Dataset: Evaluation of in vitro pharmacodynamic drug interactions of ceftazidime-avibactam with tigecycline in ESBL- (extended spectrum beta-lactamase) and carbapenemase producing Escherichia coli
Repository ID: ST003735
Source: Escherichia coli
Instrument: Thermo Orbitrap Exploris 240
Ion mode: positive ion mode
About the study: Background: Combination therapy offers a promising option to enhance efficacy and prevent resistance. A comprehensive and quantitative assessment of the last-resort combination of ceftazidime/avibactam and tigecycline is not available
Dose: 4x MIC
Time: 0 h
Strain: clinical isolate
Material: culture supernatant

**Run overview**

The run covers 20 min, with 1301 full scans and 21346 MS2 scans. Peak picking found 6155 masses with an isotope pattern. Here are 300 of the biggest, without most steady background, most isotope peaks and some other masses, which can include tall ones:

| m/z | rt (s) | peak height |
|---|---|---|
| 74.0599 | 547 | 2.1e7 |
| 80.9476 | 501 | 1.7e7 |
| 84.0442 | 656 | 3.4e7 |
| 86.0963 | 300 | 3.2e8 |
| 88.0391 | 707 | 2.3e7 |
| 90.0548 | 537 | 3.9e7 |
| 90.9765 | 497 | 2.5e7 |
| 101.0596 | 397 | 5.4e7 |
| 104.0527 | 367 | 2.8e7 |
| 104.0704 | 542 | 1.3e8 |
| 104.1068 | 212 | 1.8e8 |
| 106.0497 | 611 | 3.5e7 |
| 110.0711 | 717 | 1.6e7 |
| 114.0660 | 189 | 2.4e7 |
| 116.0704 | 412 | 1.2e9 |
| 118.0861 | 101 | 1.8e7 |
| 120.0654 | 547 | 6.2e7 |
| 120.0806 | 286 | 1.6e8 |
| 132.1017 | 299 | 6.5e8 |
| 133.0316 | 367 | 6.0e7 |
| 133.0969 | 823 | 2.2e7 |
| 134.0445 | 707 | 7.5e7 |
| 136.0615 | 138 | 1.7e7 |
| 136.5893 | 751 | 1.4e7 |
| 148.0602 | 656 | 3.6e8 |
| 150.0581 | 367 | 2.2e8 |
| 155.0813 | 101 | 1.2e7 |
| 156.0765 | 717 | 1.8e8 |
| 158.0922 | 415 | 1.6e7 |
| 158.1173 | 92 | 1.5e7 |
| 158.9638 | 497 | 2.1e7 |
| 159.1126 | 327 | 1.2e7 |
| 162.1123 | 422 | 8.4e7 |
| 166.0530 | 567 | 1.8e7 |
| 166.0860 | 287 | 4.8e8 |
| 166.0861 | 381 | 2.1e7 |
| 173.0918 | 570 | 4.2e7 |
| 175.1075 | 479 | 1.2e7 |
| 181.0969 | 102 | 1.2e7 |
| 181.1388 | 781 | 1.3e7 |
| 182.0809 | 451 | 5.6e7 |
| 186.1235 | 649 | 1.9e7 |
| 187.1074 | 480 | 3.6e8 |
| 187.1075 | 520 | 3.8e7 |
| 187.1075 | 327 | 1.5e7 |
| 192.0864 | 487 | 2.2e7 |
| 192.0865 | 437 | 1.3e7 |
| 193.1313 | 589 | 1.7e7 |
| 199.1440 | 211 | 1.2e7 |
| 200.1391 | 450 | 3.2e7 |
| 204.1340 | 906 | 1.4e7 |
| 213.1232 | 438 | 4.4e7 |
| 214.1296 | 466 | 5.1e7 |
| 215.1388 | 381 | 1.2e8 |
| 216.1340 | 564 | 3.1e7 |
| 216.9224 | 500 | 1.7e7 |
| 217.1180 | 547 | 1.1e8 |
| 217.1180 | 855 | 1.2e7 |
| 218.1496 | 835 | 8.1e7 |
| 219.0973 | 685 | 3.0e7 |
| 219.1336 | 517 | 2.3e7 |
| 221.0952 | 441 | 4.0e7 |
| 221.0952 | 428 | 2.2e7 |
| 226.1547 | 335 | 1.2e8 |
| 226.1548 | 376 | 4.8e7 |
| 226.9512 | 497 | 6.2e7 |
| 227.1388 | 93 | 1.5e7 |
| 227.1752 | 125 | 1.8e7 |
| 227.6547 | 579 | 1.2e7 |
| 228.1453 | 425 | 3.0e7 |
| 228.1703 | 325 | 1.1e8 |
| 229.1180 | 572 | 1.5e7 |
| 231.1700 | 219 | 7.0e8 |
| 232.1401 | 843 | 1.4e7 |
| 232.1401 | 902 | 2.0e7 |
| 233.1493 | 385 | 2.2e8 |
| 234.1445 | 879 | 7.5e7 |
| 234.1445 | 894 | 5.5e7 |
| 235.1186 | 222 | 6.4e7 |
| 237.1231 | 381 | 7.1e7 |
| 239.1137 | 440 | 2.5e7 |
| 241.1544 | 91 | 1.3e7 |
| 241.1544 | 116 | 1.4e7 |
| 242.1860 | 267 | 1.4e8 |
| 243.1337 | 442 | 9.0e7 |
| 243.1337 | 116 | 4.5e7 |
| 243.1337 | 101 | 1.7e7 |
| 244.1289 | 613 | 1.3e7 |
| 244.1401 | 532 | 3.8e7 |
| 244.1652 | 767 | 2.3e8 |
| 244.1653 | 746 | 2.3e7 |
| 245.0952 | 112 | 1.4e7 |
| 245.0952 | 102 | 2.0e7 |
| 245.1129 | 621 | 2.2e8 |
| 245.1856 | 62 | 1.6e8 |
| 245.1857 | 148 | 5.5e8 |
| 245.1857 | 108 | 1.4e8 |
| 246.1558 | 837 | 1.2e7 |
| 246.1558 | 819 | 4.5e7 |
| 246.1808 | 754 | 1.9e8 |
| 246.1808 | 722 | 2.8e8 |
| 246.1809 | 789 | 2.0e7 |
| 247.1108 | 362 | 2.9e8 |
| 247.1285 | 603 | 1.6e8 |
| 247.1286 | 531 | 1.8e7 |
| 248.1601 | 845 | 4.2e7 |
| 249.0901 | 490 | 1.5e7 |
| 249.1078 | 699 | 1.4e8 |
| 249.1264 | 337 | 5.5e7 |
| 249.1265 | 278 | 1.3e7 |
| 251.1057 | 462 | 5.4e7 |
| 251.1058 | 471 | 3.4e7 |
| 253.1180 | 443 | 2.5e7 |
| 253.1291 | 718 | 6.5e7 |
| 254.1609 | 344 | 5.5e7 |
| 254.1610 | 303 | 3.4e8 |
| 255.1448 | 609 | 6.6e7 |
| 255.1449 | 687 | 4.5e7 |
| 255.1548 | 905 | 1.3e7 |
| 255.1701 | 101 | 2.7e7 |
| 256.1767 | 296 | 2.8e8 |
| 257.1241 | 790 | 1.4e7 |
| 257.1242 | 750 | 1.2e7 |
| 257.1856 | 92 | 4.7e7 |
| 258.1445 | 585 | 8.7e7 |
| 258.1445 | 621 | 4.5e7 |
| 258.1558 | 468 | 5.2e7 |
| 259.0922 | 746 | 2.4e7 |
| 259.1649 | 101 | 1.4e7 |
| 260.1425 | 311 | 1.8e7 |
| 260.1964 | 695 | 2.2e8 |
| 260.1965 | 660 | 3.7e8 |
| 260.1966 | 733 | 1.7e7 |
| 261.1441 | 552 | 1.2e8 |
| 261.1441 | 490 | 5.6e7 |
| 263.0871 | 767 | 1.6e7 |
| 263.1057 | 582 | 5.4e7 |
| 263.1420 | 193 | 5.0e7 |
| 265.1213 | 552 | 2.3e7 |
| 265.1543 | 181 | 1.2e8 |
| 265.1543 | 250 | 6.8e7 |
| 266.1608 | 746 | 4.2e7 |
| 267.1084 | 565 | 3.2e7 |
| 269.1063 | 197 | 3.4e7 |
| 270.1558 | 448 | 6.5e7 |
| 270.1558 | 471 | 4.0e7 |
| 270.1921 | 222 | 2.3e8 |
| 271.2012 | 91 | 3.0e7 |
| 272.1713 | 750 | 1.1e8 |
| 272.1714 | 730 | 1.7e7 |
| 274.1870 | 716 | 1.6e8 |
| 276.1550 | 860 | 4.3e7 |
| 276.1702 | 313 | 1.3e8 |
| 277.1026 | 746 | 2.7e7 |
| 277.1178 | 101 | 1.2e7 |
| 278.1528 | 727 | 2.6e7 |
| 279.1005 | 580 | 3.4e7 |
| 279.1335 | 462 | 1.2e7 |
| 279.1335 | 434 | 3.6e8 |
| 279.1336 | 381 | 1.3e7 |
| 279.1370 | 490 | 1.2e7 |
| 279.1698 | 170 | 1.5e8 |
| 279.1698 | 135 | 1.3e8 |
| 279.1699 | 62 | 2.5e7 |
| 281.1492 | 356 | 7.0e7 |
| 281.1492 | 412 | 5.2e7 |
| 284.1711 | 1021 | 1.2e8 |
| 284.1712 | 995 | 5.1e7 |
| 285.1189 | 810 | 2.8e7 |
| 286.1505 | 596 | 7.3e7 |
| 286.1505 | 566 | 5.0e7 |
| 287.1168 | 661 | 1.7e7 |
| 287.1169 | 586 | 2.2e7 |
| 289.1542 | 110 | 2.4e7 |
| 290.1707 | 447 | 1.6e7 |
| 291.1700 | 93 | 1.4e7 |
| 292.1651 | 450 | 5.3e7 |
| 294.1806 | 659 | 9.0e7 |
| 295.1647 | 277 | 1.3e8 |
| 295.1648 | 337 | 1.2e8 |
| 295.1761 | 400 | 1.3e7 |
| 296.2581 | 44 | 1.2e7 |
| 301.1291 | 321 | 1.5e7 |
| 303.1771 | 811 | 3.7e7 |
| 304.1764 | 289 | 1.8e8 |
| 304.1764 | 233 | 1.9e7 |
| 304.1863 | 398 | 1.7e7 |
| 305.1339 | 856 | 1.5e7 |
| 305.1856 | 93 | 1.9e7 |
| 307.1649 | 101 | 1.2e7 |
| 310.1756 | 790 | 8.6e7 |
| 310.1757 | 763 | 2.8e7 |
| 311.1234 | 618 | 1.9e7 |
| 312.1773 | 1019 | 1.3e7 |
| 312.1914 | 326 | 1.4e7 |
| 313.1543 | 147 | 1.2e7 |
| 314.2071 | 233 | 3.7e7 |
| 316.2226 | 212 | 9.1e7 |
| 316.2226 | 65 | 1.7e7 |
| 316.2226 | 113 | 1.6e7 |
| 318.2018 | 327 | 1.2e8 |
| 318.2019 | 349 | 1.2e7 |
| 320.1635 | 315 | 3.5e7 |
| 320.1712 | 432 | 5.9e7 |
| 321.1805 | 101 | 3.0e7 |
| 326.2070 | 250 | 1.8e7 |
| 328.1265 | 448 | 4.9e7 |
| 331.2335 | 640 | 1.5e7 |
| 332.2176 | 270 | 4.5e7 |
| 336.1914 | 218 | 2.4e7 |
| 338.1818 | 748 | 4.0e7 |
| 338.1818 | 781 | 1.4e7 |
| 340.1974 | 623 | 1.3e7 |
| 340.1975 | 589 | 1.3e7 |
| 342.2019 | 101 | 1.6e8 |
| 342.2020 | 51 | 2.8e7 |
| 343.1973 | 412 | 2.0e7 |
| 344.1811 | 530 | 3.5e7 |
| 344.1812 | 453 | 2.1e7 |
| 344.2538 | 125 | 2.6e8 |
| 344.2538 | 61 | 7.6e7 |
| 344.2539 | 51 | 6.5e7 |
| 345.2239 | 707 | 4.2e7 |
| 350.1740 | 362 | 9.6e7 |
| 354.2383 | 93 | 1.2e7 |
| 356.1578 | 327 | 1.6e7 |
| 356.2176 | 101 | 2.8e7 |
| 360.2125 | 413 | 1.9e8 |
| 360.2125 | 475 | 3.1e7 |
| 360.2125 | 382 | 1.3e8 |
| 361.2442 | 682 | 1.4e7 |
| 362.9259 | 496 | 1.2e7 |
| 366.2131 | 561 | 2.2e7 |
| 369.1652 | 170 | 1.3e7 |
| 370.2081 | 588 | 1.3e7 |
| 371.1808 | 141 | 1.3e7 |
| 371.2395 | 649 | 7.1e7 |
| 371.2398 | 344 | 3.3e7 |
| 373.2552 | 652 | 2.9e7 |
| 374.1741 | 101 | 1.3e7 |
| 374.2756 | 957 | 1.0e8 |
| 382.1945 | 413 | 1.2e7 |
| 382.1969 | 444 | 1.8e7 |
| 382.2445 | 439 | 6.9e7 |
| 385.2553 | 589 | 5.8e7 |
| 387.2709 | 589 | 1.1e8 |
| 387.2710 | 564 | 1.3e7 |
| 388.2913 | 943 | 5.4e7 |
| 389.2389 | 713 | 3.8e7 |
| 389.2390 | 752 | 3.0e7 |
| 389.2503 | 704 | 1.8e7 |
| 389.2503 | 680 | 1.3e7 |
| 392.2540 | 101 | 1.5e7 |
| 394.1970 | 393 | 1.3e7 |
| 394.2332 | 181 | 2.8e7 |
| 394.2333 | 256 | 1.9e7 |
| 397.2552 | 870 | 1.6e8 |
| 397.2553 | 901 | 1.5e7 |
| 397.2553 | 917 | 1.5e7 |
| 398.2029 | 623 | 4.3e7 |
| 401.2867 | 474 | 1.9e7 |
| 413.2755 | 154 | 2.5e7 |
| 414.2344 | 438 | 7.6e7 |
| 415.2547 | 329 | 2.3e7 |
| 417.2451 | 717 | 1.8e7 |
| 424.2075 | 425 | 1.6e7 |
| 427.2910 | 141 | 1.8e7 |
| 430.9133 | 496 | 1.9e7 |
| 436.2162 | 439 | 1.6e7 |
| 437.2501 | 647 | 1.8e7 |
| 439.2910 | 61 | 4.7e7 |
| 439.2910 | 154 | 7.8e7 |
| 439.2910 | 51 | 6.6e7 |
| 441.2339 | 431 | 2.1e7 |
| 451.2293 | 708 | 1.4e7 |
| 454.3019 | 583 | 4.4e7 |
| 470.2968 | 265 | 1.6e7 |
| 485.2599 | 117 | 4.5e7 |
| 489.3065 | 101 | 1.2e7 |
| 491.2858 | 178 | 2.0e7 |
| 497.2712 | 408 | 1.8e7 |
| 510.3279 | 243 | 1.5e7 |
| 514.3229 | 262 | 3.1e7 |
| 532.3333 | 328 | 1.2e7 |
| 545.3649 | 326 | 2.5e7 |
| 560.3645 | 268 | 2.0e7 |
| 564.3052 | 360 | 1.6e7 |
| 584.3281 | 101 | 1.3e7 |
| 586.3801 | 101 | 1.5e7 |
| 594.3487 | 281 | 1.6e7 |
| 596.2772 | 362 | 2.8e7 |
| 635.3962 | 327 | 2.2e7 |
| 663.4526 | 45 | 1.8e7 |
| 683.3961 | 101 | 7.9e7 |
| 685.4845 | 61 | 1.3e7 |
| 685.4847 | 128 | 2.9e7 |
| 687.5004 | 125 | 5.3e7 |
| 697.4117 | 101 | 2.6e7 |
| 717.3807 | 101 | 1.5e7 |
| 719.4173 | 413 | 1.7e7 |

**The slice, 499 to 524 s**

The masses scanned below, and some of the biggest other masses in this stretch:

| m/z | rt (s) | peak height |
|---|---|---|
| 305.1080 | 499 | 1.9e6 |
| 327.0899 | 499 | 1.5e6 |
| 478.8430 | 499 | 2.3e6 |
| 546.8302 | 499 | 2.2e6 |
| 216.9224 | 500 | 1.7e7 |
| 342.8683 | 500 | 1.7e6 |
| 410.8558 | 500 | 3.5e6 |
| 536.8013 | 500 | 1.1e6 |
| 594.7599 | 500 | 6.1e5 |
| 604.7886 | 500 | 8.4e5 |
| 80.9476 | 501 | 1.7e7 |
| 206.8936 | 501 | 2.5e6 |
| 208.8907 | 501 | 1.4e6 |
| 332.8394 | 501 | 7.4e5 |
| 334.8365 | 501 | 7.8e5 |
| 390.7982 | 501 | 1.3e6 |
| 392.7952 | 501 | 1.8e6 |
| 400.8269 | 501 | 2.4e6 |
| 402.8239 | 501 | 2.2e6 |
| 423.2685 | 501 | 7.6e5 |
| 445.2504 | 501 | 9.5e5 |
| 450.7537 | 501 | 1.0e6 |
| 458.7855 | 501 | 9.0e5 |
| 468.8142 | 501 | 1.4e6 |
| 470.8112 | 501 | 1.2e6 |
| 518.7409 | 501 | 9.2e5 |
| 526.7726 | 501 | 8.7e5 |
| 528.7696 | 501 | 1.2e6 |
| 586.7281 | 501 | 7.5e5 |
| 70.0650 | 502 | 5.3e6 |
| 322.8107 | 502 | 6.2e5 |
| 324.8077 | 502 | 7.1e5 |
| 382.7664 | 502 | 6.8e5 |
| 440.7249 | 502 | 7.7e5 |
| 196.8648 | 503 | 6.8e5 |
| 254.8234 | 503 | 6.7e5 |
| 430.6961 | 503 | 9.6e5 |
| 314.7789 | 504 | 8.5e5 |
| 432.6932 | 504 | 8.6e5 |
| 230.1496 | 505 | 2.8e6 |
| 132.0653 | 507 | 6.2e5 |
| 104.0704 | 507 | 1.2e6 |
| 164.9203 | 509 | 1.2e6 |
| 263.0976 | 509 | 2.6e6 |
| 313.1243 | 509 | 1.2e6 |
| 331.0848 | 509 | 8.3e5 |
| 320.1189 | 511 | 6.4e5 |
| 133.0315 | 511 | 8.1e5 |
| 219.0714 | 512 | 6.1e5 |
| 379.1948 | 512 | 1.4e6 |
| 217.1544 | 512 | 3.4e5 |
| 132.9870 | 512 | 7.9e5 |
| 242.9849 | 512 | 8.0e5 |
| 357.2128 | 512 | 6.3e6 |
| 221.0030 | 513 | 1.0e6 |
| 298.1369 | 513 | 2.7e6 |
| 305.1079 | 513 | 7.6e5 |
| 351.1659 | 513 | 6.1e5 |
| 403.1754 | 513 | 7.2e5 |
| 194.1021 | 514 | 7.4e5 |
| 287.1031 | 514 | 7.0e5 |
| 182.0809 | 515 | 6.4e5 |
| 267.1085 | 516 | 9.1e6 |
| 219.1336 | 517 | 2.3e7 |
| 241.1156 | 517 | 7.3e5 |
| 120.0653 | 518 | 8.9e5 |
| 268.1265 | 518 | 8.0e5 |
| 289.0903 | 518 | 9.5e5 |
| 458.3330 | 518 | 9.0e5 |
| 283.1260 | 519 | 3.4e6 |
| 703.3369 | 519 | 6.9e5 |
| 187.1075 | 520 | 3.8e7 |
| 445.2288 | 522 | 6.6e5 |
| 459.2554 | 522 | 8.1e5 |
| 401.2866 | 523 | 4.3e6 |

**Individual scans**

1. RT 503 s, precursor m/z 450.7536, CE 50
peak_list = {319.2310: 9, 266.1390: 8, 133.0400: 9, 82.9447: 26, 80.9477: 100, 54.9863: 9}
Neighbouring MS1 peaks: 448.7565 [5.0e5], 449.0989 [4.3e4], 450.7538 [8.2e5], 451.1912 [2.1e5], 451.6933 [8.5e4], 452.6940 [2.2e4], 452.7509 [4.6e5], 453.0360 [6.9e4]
Likely inorganic or metal-containing ion. (p = 0.65)

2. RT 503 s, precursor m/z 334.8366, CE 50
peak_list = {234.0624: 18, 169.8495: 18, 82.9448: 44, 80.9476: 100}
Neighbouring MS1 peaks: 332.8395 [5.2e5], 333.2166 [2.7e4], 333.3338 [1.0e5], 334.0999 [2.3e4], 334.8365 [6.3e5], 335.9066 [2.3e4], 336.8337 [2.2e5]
Likely inorganic or metal-containing ion. (p = 0.65)

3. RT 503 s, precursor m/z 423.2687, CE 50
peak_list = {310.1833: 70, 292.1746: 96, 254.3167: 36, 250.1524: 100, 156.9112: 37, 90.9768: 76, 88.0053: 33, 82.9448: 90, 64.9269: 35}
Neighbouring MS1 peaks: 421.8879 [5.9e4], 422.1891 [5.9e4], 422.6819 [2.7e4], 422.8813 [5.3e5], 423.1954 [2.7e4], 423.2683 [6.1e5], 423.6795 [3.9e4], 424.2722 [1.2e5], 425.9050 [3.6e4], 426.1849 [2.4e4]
Likely formula C18H36N6O4 ([M+Na]+, ion C18H36N6NaO4+).

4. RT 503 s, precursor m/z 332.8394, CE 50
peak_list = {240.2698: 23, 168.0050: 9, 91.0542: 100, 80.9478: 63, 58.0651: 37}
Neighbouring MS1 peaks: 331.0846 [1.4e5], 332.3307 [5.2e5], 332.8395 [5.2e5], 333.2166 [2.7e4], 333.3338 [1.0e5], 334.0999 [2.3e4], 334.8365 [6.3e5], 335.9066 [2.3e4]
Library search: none. No confident formula. Low-mass fragments fit 91.0542 C7H7+, 58.0651 C3H8N+. Often a marker: 91.0542 (benzyl or tropylium); isomers are possible.

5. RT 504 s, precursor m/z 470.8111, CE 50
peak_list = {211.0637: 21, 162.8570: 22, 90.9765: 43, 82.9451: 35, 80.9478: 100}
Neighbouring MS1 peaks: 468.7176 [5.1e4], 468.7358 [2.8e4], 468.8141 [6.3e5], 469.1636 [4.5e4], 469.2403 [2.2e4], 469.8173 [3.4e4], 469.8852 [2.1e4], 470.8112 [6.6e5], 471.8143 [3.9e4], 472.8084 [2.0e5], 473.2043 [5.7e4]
Likely inorganic or metal-containing ion. (p = 0.65)

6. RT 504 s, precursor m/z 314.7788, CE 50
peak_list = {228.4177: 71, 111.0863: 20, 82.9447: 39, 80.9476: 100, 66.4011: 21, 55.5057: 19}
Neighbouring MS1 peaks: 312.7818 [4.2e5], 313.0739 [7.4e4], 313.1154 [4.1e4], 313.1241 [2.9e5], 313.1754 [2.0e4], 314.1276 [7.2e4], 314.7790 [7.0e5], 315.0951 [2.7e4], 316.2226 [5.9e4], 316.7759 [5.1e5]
Likely inorganic or metal-containing ion. This scan alone may not settle the call. (p = 0.78)

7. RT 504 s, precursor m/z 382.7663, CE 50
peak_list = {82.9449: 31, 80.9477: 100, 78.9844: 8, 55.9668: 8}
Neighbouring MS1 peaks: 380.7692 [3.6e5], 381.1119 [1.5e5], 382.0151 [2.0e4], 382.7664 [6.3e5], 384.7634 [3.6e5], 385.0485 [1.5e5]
Likely inorganic or metal-containing ion. (p = 0.65)

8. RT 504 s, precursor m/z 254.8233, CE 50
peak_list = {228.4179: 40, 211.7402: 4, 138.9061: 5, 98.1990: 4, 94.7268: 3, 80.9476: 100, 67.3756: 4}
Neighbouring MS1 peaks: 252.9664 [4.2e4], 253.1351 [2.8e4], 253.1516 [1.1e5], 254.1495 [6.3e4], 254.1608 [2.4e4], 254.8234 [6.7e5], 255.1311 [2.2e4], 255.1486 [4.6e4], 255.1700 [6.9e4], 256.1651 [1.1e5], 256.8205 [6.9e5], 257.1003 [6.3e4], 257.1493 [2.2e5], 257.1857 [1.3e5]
Likely salt cluster ion: Cl4Na5+. (p = 0.97)

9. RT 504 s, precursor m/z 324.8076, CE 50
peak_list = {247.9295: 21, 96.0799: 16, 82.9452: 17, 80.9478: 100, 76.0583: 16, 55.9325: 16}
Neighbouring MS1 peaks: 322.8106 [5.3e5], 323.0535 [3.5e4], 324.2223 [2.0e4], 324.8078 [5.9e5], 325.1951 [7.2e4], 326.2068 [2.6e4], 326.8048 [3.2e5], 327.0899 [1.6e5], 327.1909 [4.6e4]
Likely inorganic or metal-containing ion. (p = 0.65)

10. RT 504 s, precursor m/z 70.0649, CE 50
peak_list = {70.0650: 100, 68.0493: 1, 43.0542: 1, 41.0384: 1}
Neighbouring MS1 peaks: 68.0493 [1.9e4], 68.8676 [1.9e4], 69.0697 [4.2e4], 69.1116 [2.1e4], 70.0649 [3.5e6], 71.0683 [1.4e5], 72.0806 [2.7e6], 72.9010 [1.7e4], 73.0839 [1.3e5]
Composition C4H8N+; not identified further. Possibly formed in the source. (p = 0.99).
Peak formulas, by exact mass: 70.0650 C4H8N+ precursor; 43.0542 C3H7+ loss of HCN; 41.0384 C3H5+ loss of CH3N

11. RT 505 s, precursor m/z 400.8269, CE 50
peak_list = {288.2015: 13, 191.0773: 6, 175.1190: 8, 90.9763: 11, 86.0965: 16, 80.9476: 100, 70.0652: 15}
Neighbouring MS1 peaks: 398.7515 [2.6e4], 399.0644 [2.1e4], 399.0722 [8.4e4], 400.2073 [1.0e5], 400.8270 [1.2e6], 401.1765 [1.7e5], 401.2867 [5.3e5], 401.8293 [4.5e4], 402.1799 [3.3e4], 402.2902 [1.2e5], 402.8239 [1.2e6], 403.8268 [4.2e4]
Likely inorganic or metal-containing ion. (p = 0.80)

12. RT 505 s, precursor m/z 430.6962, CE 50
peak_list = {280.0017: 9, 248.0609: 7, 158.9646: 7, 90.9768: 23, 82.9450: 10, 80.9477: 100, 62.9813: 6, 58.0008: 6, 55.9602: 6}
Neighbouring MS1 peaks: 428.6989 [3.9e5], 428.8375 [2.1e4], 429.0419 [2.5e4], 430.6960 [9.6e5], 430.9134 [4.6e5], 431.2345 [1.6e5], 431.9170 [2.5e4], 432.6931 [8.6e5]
Likely inorganic or metal-containing ion. (p = 0.80)

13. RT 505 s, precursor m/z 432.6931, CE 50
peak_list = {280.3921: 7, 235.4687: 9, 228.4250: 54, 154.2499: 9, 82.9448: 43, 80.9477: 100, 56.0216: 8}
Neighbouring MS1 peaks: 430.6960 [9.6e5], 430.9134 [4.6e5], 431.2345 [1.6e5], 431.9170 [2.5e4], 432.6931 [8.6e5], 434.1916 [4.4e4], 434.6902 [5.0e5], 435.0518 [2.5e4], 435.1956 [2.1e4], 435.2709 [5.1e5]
Likely inorganic or metal-containing ion. This scan alone may not settle the call. (p = 0.78)

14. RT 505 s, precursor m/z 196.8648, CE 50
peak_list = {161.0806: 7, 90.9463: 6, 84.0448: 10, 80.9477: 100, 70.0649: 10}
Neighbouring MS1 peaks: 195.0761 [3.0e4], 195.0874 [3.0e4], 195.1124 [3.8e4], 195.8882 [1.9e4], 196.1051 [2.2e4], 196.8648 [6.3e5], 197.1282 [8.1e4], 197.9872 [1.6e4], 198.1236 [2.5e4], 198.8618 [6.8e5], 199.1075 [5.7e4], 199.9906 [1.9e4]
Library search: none. No confident formula.

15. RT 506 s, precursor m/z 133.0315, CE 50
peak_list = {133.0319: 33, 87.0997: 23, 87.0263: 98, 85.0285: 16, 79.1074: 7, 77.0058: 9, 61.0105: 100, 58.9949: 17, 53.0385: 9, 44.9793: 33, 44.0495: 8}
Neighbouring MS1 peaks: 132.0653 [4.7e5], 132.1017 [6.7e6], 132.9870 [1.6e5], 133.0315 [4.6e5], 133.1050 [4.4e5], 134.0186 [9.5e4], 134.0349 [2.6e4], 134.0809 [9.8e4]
Likely formula C5H8O2S ([M+H]+, ion C5H9O2S+). (p = 0.72) The spectrum may be mixed.
Peak formulas, by exact mass: 133.0319 C5H9O2S+ precursor; 87.0263 C4H7S+ loss of CH2O2; 85.0285 C4H5O2+ loss of CH4S; 77.0058 C2H5OS+ loss of C3H4O; 61.0105 C2H5S+ loss of C3H4O2; 58.9949 C2H3S+ loss of C3H6O2; 53.0385 C4H5+ loss of CH4O2S; 44.9793 CHS+ loss of C4H8O2
Possible structures for C5H8O2S [M+H]+ (probability): 3-methylsulfanyloxolan-2-one, CSC1CCOC1=O (0.19); none of these (0.81)

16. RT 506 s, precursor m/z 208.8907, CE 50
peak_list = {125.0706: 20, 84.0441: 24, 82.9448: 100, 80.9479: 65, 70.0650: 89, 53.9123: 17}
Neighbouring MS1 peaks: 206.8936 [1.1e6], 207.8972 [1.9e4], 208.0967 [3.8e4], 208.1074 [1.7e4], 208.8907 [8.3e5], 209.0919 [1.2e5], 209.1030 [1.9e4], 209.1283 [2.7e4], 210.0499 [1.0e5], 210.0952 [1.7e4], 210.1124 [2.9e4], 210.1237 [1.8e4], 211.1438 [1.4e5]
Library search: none. No confident formula.

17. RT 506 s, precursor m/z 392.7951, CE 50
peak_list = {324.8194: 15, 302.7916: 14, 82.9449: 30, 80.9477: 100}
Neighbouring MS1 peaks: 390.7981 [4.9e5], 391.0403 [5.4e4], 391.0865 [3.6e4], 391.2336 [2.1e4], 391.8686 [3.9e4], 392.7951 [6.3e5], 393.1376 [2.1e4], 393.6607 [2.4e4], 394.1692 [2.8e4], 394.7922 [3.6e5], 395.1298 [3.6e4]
Likely inorganic or metal-containing ion. (p = 0.65)

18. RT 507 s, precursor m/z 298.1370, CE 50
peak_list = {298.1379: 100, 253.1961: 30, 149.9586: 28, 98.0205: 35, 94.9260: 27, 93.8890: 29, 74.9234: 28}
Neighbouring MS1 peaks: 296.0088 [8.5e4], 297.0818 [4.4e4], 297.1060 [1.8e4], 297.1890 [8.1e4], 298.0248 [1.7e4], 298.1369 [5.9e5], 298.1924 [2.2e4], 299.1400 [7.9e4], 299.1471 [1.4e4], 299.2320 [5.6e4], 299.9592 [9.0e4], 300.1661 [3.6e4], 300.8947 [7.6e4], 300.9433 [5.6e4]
Composition C11H21N3NaO5+; not identified further. This scan alone may not settle the call. Much of the strong signal is not assigned to this ion.

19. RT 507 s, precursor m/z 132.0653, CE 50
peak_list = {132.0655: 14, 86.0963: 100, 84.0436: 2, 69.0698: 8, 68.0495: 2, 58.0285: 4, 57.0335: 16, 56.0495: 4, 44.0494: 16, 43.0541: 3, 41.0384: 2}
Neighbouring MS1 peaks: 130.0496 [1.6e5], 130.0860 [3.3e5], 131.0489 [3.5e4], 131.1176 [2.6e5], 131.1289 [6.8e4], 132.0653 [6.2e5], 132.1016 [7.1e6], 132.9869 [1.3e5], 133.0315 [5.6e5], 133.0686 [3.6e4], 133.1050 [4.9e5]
Composition C5H10NO3+; not identified further. Much of the strong signal is not assigned to this ion. The spectrum may be mixed.

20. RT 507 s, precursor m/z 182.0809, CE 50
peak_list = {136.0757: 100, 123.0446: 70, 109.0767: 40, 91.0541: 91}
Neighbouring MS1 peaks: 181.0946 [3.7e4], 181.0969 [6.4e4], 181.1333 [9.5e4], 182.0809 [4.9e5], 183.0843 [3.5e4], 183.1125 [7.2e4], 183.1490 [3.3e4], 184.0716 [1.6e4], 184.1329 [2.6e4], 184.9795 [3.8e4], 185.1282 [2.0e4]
[M+H]+ of C9H11NO3; a weak lead is Tyrosine, NC(Cc1ccc(O)cc1)C(=O)O or something close to it. (p = 0.53).
Peak formulas, by exact mass: 136.0757 C8H10NO+ loss of CH2O2; 123.0446 C7H7O2+ loss of C2H5NO; 91.0541 C7H7+ loss of C2H5NO3
Possible structures for C9H11NO3 [M+H]+ (probability): Tyrosine, NC(Cc1ccc(O)cc1)C(=O)O (0.37); 3-Hydroxyphenylalanine, NC(Cc1cccc(O)c1)C(=O)O (0.08); o-Tyrosine, NC(Cc1ccccc1O)C(=O)O (0.04); none of these (0.51)

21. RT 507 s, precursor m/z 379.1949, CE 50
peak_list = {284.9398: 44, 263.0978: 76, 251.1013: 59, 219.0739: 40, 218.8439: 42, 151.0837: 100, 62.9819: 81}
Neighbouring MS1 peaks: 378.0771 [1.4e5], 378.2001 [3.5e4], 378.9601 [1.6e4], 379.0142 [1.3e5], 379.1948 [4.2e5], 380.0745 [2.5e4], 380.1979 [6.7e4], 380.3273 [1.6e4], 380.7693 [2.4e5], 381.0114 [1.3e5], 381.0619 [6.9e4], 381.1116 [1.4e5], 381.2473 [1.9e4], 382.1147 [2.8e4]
Best ion formula, uncertain: C16H28N4NaO5+. This scan alone may not settle the call.

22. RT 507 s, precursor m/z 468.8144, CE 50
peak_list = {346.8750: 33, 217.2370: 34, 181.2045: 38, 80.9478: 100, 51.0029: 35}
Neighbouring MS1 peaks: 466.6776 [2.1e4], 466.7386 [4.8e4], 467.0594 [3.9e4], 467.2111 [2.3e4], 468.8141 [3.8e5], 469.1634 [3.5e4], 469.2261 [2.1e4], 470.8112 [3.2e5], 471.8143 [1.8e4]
Likely inorganic or metal-containing ion. This scan alone may not settle the call. (p = 0.78)

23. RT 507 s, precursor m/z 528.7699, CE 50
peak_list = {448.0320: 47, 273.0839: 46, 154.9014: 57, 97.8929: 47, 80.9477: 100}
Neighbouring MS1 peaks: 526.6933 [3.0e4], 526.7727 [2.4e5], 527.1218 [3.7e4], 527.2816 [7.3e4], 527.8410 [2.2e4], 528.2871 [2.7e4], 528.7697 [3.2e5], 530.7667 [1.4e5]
Likely inorganic or metal-containing ion. (p = 0.65)

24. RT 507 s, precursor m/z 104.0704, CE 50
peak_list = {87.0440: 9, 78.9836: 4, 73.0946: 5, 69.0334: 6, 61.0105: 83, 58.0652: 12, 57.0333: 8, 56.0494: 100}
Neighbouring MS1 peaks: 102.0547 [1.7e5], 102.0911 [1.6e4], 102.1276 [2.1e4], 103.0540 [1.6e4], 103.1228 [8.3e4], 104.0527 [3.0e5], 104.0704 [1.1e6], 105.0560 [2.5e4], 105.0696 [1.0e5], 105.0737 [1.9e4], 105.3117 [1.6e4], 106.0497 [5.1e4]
Likely formula C4H9NO2 ([M+H]+, ion C4H10NO2+). (p = 0.86).
Peak formulas, by exact mass: 87.0440 C4H7O2+ loss of NH3; 69.0334 C4H5O+ loss of H2O + NH3; 58.0652 C3H8N+ loss of CH2O2; 57.0333 C3H5O+ loss of CH5NO; 56.0494 C3H6N+ loss of CH4O2
Possible structures for C4H9NO2 [M+H]+ (probability): (3-aminooxetan-3-yl)methanol, NC1(CO)COC1 (0.11); none of these (0.89)

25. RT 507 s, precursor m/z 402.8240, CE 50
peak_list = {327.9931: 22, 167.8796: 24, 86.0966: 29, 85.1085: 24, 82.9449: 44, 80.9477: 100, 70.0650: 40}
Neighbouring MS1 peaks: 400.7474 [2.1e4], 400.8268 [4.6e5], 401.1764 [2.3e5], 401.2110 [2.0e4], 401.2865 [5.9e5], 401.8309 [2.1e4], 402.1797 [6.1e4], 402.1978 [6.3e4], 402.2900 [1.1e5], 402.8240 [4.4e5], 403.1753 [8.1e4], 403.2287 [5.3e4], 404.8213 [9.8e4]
Likely inorganic or metal-containing ion. This scan alone may not settle the call. (p = 0.78)

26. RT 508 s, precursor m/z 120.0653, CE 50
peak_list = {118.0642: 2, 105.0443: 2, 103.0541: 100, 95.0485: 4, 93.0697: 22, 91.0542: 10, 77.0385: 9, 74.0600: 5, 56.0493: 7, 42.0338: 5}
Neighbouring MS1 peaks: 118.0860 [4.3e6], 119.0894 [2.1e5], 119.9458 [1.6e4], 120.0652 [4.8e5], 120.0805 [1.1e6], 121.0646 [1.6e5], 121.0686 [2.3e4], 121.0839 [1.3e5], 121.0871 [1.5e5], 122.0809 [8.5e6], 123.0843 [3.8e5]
Composition C4H10NO3+; not identified further. The spectrum may be mixed.

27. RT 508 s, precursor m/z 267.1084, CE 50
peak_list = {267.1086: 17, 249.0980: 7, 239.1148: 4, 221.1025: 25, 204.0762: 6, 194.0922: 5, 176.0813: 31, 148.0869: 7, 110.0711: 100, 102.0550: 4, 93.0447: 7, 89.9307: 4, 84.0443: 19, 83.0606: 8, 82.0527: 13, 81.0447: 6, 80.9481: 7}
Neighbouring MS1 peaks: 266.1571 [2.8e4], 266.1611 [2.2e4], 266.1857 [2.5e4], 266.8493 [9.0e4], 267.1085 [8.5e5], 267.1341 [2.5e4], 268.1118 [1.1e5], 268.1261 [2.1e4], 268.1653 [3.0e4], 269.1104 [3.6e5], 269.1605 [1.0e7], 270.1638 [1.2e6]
[M+H]+ of C11H14N4O4; a weak lead is O=C1CCC(C(=O)NC(Cc2cnc[nH]2)C(=O)O)N1 or something close to it. (p = 0.52). Class: Carboxylic acids and derivatives.
Peak formulas, by exact mass: 267.1086 C11H15N4O4+ precursor; 249.0980 C11H13N4O3+ loss of H2O; 221.1025 C10H13N4O2+ loss of CH2O2; 204.0762 C10H10N3O2+ loss of CH5NO2; 194.0922 C9H12N3O2+ loss of C2H3NO2; 176.0813 C9H10N3O+ loss of C2H5NO3; 148.0869 C8H10N3+ loss of C3H5NO4; 110.0711 C5H8N3+ loss of C6H7NO4; 93.0447 C5H5N2+ loss of C6H10N2O4; 84.0443 C4H6NO+ loss of C7H9N3O3; 83.0606 C4H7N2+ loss of C7H8N2O4; 81.0447 C4H5N2+ loss of C7H10N2O4
Possible structures for C11H14N4O4 [M+H]+ (probability): O=C1CCC(C(=O)NC(Cc2cnc[nH]2)C(=O)O)N1 (0.36); none of these (0.64)

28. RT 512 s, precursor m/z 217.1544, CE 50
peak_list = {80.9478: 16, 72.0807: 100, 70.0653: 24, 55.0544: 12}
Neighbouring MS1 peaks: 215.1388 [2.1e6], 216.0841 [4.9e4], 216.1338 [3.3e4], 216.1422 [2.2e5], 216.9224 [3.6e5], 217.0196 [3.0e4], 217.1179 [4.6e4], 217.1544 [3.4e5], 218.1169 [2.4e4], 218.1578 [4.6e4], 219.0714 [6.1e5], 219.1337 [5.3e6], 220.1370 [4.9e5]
Likely formula C10H20N2O3 ([M+H]+, ion C10H21N2O3+). (p = 0.86) Class: Carboxylic acids and derivatives. The spectrum may be mixed.
Peak formulas, by exact mass: 72.0807 C4H10N+ loss of C6H11NO3; 70.0653 C4H8N+ loss of C6H13NO3; 55.0544 C4H7+ loss of C6H14N2O3
Possible structures for C10H20N2O3 [M+H]+ (probability): Valylvaline, CC(C)C(N)C(=O)NC(C(=O)O)C(C)C (0.42); 2-(2-aminopentanoylamino)-3-methylbutanoic acid, CCCC(N)C(=O)NC(C(=O)O)C(C)C (0.03); none of these (0.55)

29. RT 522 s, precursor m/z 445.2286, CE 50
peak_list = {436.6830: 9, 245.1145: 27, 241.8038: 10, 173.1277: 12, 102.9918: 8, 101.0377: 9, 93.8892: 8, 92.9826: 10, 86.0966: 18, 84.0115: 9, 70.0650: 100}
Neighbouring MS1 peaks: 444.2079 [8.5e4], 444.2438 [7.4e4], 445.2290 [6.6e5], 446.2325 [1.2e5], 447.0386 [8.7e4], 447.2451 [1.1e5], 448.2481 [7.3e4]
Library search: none. No confident formula. Low-mass fragments fit 86.0966 C5H12N+, 70.0650 C4H8N+. Often a marker: 86.0966 (leucine or isoleucine immonium), 70.0650 (proline immonium); isomers are possible.

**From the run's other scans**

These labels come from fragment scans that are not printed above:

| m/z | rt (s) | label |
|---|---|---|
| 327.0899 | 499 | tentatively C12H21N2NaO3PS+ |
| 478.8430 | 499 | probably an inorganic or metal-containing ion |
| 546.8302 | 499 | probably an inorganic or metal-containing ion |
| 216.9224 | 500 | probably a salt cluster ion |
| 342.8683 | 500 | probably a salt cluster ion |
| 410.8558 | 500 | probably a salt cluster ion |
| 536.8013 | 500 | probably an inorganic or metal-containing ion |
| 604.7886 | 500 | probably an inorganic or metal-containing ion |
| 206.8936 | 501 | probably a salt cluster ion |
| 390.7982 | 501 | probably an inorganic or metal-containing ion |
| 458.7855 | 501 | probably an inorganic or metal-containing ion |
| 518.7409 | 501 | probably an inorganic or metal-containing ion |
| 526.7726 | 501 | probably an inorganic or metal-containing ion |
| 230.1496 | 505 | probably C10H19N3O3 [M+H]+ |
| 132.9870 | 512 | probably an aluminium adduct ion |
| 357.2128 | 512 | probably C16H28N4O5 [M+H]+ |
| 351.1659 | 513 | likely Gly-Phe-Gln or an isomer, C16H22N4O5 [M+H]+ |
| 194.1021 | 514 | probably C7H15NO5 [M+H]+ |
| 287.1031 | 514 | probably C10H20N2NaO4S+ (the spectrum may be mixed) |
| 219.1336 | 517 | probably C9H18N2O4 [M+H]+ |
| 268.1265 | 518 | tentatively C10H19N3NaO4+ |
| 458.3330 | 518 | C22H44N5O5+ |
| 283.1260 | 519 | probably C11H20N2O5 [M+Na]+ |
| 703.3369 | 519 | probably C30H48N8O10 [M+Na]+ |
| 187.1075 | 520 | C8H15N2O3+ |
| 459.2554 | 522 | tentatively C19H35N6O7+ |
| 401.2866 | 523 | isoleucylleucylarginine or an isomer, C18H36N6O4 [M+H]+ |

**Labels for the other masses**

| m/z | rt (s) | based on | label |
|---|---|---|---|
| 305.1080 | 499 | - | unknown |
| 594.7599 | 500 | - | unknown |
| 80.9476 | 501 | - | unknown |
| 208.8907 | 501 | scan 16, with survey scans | probably an isotope peak of 206.8936 |
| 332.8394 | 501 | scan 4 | unknown |
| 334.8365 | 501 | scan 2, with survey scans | probably an isotope peak of 332.8394 |
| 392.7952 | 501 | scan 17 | probably an inorganic or metal-containing ion |
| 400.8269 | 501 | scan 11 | probably an inorganic or metal-containing ion |
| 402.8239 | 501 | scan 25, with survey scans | probably an isotope peak of 400.8269 |
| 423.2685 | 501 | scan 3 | probably C18H36N6O4 [M+Na]+ |
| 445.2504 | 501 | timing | probably [M+2Na-H]+ of the molecule that gives 423.2685 (C18H36N6O4) |
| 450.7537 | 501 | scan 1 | probably an inorganic or metal-containing ion |
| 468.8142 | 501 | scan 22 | probably an inorganic or metal-containing ion |
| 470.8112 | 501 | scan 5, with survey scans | probably an isotope peak of 468.8142 |
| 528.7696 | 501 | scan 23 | probably an inorganic or metal-containing ion |
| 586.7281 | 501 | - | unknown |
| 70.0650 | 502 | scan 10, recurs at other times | C4H8N+ (perhaps background, or a peak's tail) |
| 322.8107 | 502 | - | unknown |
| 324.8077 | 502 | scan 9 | probably an inorganic or metal-containing ion |
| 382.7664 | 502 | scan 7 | probably an inorganic or metal-containing ion |
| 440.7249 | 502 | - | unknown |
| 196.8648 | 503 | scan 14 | unknown |
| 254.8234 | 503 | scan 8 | probably a salt cluster ion |
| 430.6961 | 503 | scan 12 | probably an inorganic or metal-containing ion |
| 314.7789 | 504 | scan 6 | probably an inorganic or metal-containing ion |
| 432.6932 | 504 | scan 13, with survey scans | probably an isotope peak of 430.6961 |
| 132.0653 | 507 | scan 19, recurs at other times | probably C5H10NO3+ (the spectrum may be mixed) (perhaps background, or a peak's tail) |
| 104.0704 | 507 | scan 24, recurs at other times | probably C4H9NO2 [M+H]+ (perhaps background, or a peak's tail) |
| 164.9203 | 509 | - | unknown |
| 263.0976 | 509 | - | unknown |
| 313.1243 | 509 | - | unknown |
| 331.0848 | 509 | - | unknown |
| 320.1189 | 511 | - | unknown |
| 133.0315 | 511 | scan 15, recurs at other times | probably C5H8O2S [M+H]+ (the spectrum may be mixed) (perhaps background, or a peak's tail) |
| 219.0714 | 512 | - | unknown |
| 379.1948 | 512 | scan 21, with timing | probably [M+Na]+ of the molecule that gives 357.2128 (C16H28N4O5) |
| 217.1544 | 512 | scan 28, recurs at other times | probably C10H20N2O3 [M+H]+ (the spectrum may be mixed) (perhaps background, or a peak's tail) |
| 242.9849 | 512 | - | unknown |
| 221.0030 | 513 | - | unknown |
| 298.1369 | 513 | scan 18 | probably C11H21N3NaO5+ (the spectrum may be mixed) |
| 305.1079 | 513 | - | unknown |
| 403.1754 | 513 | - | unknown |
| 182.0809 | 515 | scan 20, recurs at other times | tentatively Tyrosine or an isomer, C9H11NO3 [M+H]+ (perhaps background, or a peak's tail) |
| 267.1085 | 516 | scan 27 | tentatively O=C1CCC(C(=O)NC(Cc2cnc[nH]2)C(=O)O)N1 or an isomer, C11H14N4O4 [M+H]+ |
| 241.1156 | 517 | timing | probably [M+Na]+ of the molecule that gives 219.1336 (C9H18N2O4) |
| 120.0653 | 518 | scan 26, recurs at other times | probably C4H10NO3+ (the spectrum may be mixed) (perhaps background, or a peak's tail) |
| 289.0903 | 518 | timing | probably [M+Na]+ of the molecule that gives 267.1085 (tentatively O=C1CCC(C(=O)NC(Cc2cnc[nH]2)C(=O)O)N1 or an isomer) |
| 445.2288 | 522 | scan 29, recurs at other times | unknown (perhaps background, or a peak's tail) |

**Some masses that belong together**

- At 501 s, 2 masses probably come from one molecule, C18H36N6O4: 423.2685 [M+Na]+ and 445.2504 [M+2Na-H]+.
- At 512 s, 2 masses probably come from one molecule, C16H28N4O5: 357.2128 [M+H]+ and 379.1948 [M+Na]+.
- At 516 s, 2 masses probably come from one molecule, tentatively O=C1CCC(C(=O)NC(Cc2cnc[nH]2)C(=O)O)N1 or an isomer (C11H14N4O4): 267.1085 [M+H]+ and 289.0903 [M+Na]+.
- At 517 s, 2 masses probably come from one molecule, C9H18N2O4: 219.1336 [M+H]+ and 241.1156 [M+Na]+.